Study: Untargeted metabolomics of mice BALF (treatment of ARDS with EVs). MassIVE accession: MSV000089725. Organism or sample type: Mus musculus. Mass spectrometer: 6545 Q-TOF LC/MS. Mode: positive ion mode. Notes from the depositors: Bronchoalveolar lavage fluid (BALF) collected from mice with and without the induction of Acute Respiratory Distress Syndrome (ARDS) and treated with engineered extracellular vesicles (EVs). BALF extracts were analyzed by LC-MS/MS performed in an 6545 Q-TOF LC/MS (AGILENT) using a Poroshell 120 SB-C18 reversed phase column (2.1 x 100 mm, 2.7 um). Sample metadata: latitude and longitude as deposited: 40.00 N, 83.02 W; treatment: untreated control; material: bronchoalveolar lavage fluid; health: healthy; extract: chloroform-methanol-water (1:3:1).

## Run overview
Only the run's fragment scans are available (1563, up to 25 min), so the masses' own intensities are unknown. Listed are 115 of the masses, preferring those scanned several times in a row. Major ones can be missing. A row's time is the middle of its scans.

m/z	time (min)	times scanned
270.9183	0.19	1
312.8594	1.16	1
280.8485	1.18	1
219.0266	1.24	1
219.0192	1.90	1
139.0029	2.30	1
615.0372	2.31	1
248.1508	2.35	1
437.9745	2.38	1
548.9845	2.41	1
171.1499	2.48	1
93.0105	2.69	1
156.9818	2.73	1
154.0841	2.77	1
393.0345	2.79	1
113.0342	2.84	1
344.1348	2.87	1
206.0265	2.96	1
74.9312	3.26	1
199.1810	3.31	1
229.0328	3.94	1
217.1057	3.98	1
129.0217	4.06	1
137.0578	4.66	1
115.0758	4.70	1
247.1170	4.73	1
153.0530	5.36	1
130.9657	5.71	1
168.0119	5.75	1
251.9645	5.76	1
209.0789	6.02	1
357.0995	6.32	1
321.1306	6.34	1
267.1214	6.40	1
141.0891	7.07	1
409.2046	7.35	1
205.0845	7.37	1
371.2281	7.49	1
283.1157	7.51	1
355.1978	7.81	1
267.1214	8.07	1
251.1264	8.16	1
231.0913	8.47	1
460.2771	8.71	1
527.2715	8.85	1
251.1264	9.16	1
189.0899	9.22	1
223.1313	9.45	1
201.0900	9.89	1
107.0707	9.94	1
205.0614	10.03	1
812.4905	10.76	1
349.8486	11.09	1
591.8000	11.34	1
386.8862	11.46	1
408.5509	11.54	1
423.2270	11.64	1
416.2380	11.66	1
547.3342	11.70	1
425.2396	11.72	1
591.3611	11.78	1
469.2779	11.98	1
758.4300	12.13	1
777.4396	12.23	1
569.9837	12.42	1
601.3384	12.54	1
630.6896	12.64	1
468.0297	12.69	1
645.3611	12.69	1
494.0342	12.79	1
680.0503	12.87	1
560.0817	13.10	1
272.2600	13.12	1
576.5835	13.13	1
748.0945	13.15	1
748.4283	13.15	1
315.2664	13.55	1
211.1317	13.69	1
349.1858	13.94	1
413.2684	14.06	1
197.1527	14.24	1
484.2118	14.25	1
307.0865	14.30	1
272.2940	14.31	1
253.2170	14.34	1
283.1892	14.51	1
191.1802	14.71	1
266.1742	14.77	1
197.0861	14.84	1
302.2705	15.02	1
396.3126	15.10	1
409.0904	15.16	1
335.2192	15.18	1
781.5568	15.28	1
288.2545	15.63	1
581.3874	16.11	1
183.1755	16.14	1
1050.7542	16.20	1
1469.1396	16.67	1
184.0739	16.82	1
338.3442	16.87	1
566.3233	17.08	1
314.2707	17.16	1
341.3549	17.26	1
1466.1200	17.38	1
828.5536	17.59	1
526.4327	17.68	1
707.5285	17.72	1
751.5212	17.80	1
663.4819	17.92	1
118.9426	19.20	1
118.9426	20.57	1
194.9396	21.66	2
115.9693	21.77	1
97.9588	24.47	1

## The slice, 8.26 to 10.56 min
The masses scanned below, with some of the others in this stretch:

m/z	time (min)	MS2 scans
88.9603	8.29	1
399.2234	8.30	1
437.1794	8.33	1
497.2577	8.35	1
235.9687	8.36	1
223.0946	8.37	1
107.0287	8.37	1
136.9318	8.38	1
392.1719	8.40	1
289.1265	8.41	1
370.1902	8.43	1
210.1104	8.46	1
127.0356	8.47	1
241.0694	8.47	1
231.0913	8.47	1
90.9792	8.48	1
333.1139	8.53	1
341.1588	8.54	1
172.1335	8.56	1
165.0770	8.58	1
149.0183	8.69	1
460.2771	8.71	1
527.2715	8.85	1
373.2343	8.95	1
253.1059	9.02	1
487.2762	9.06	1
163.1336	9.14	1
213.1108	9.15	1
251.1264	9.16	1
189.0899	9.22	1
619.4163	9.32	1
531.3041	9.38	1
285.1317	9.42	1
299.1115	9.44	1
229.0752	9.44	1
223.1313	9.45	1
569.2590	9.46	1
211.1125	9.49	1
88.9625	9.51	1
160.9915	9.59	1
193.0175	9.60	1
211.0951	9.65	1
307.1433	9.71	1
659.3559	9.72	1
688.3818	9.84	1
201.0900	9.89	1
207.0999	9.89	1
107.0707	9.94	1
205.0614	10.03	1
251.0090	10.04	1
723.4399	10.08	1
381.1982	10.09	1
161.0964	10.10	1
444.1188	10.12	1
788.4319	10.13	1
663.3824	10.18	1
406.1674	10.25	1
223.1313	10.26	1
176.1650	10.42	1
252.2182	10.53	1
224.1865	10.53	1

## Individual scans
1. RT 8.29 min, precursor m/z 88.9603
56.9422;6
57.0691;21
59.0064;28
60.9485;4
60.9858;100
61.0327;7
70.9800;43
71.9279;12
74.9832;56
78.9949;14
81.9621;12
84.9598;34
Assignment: Reads as inorganic or metal-containing ion.

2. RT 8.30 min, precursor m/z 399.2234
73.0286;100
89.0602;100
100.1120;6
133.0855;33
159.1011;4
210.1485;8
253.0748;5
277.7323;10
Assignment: C17H35O10+; most likely C17H34O10 as [M+H]+. No structure assigned.
Peak formulas, by exact mass: 133.0855: C6H13O3+ | 89.0602: C4H9O2+ | 73.0286: C3H5O2+
Candidates for C17H34O10 [M+H]+, with the chance of each: O=COCCOCCOCCOCCOCCOCCOCCOCCO (in silico), p=0.17 | O=C(O)CCOCCOCCOCCOCCOCCOCCOCCO, p=0.15 | something else, p=0.68

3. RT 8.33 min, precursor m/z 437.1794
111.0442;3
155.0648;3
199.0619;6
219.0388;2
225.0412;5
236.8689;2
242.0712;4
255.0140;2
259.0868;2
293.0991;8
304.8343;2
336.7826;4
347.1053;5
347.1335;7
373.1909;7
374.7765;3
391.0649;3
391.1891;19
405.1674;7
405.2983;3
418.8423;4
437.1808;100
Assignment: Appears at about the same time as scan 2, and the two masses fit one molecule, C17H34O10, as [M+H]+ there and [M+K]+ here. The ion is then C17H34KO10+.

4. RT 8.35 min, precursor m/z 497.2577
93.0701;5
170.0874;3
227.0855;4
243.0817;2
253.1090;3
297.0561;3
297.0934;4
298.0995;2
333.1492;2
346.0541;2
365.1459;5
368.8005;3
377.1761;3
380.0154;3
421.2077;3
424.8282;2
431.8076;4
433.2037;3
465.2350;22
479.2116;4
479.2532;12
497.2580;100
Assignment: Unknown.

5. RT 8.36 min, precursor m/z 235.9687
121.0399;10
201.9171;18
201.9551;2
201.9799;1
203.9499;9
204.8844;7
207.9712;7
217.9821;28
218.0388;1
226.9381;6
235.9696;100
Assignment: Reads as inorganic or metal-containing ion.

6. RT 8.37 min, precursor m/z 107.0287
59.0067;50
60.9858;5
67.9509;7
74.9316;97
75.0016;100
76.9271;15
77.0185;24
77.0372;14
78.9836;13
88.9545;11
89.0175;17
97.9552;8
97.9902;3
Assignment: Neutral losses: H2O to 89.0175, CH2O to 77.0185, CH4O to 75.0016.

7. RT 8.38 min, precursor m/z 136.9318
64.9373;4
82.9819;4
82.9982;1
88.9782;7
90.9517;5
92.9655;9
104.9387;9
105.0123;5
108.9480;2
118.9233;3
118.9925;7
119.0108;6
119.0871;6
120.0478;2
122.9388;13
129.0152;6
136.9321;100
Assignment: Reads as inorganic or metal-containing ion.

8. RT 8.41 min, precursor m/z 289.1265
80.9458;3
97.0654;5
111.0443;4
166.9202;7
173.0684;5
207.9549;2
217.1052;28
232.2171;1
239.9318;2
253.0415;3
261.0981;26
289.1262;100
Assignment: Composition C11H22NaO7+; not identified further. This scan alone may not settle the call.

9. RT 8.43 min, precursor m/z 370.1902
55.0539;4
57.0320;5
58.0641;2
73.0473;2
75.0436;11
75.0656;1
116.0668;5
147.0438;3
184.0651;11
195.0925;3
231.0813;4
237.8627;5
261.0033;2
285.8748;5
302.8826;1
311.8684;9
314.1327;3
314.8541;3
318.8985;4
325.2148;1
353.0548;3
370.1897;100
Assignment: No confident match or formula.

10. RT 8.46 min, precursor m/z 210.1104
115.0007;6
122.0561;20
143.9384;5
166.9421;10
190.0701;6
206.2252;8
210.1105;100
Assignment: Composition C9H17NNaO3+; not identified further. This ion alone may not settle the call.

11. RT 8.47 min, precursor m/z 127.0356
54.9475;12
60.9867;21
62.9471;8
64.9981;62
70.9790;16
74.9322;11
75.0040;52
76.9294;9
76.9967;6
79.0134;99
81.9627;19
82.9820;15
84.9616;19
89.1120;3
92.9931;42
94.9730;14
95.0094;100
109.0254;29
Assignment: Reads as magnesium adduct ion (MgC3H7N2O2+).

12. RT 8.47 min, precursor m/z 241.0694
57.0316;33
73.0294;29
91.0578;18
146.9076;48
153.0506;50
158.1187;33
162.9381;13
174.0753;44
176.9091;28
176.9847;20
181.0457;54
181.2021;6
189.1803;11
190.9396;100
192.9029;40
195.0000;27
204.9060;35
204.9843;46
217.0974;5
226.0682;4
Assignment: No annotation.

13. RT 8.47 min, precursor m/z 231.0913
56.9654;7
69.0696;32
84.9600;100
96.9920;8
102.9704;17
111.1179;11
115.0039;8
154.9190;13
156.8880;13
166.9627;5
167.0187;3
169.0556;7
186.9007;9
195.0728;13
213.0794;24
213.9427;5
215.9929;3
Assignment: Neutral losses: H2O to 213.0794. Tentative formulas, best first: C9H21KO2P+ 0.08.

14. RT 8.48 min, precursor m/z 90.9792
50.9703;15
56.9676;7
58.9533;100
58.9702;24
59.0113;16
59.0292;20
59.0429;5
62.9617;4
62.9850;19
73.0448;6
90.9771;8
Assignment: Reads as inorganic or metal-containing ion.

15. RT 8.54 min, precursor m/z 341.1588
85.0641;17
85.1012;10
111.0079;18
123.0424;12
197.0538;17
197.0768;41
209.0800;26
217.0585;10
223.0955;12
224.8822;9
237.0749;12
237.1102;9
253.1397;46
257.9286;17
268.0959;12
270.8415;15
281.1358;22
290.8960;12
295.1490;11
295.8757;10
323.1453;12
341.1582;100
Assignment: Ion formula probably C15H26NaO7+. The call may need more than this one scan.

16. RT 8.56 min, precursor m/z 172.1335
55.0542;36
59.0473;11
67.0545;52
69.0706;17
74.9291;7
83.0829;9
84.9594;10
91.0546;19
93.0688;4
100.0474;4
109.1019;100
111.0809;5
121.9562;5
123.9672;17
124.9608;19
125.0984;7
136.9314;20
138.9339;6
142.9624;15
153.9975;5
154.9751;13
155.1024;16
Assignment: Composition C9H18NO2+; not identified further.
Peak formulas, by exact mass: 111.0809: C7H11O+ (loss of C2H7NO) | 109.1019: C8H13+ (loss of CH5NO2) | 91.0546: C7H7+ | 69.0706: C5H9+ (loss of C4H9NO2) | 67.0545: C5H7+ (loss of C4H11NO2) | 55.0542: C4H7+ (loss of C5H11NO2)

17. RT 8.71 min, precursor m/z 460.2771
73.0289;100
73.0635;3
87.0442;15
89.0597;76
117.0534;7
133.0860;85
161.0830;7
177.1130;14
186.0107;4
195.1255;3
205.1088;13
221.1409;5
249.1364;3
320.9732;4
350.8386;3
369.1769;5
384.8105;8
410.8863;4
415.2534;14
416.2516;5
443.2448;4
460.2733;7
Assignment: C19H42NO11+; most likely C19H38O11 as [M+NH4]+. No structure assigned. Likely class: Carboxylic acids and derivatives.
Peak formulas, by exact mass: 460.2733: C19H42NO11+ (precursor) | 416.2516: C17H38NO10+ (loss of C2H4O) | 415.2534: C18H39O10+ (loss of CH3NO) | 177.1130: C8H17O4+ | 133.0860: C6H13O3+ | 89.0597: C4H9O2+ | 87.0442: C4H7O2+ | 73.0289: C3H5O2+
Candidates for C19H38O11 [M+NH4]+, with the chance of each: O=COCCOCCOCCOCCOCCOCCOCCOCCOCCO (in silico), p=0.21 | something else, p=0.79

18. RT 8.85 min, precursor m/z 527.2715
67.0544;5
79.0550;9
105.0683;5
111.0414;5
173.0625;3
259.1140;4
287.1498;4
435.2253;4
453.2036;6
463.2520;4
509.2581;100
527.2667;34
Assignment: No confident match or formula.

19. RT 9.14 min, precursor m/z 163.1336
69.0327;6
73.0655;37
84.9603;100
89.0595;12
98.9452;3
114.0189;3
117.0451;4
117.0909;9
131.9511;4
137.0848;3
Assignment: C8H19O3+; most likely C8H18O3 as [M+H]+. No structure assigned. Some main peaks are unassigned, so the spectrum may be mixed.

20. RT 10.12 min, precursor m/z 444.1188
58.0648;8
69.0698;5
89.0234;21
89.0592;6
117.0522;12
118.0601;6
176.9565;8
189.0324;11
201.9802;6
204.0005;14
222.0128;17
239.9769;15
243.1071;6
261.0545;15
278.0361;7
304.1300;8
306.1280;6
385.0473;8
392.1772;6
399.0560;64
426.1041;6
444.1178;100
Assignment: Unassigned.

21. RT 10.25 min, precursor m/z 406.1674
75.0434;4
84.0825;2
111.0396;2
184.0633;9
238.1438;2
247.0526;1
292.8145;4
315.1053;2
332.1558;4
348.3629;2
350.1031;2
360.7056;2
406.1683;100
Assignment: Neutral losses: C4H8 to 350.1031.

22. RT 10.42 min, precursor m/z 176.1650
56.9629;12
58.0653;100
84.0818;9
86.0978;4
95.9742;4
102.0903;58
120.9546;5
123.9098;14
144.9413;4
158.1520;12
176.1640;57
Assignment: No annotation.

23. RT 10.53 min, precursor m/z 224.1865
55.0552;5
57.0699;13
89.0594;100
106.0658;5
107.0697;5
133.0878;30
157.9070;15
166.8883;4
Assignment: Triethylene glycol monobutyl ether, CCCCOCCOCCOCCO; C10H22O4, [M+NH4]+. No standard was run. Likely class: Organooxygen compounds.
Peak formulas, by exact mass: 107.0697: C4H11O3+ (piece *OCCOCCO) | 89.0594: C4H9O2+ (piece *CCOCCO) | 57.0699: C4H9+ (piece *CCCC) | 55.0552: C4H7+
Candidates for C10H22O4 [M+NH4]+, with the chance of each: Triethylene glycol monobutyl ether, CCCCOCCOCCOCCO, p=0.92 | something else, p=0.08

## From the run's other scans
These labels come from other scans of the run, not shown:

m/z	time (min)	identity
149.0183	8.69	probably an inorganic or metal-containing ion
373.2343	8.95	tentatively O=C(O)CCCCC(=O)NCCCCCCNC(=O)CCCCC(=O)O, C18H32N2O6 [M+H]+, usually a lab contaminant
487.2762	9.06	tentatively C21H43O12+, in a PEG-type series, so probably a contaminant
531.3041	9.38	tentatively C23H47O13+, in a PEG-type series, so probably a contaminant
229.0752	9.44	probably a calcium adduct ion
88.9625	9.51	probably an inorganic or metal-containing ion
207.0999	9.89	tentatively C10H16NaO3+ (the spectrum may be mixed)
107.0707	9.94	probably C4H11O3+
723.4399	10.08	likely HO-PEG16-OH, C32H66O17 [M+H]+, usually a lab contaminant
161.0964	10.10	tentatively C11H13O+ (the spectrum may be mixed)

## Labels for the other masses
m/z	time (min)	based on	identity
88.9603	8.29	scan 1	probably an inorganic or metal-containing ion
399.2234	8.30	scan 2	probably C17H34O10 [M+H]+, in a PEG-type series, so probably a contaminant
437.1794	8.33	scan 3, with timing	probably [M+K]+ of the molecule that gives 399.2234 (C17H34O10), in a PEG-type series, so probably a contaminant
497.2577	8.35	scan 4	not assigned
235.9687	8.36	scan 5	probably an inorganic or metal-containing ion
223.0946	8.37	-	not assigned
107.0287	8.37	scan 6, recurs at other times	not assigned (perhaps background, or a peak's tail)
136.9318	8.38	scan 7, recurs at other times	probably an inorganic or metal-containing ion (perhaps background, or a peak's tail)
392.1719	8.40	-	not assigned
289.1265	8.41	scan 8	probably C11H22NaO7+
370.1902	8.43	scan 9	not assigned
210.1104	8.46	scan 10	probably C9H17NNaO3+
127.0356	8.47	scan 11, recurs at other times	probably a magnesium adduct ion (perhaps background, or a peak's tail)
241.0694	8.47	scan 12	not assigned
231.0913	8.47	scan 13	not assigned
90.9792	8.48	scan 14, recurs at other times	probably an inorganic or metal-containing ion (perhaps background, or a peak's tail)
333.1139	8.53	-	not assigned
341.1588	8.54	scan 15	tentatively C15H26NaO7+
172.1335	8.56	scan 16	C9H18NO2+
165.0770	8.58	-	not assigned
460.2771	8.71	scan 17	probably C19H38O11 [M+NH4]+
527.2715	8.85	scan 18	not assigned
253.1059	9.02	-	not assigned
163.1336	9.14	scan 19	probably C8H18O3 [M+H]+ (the spectrum may be mixed)
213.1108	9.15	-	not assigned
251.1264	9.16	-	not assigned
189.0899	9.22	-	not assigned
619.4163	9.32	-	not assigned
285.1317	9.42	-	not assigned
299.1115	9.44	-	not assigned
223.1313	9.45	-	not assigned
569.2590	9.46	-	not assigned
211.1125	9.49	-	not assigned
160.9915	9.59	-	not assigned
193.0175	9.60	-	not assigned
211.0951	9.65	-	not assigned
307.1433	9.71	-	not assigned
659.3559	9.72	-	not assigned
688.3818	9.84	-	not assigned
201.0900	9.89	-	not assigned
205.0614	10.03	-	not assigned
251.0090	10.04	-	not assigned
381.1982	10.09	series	likely a PEG-type polymer or detergent, in a series with steps of C2H4O
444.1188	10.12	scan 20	not assigned
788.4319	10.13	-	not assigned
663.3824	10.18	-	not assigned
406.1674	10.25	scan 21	not assigned
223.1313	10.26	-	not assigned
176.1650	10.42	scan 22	not assigned
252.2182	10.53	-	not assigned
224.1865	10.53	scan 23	Triethylene glycol monobutyl ether, C10H22O4 [M+NH4]+, usually a lab contaminant

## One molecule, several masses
- At 8.30 min, 2 masses probably come from one molecule, C17H34O10, in a PEG-type series, so probably a contaminant: 399.2234 [M+H]+ and 437.1794 [M+K]+.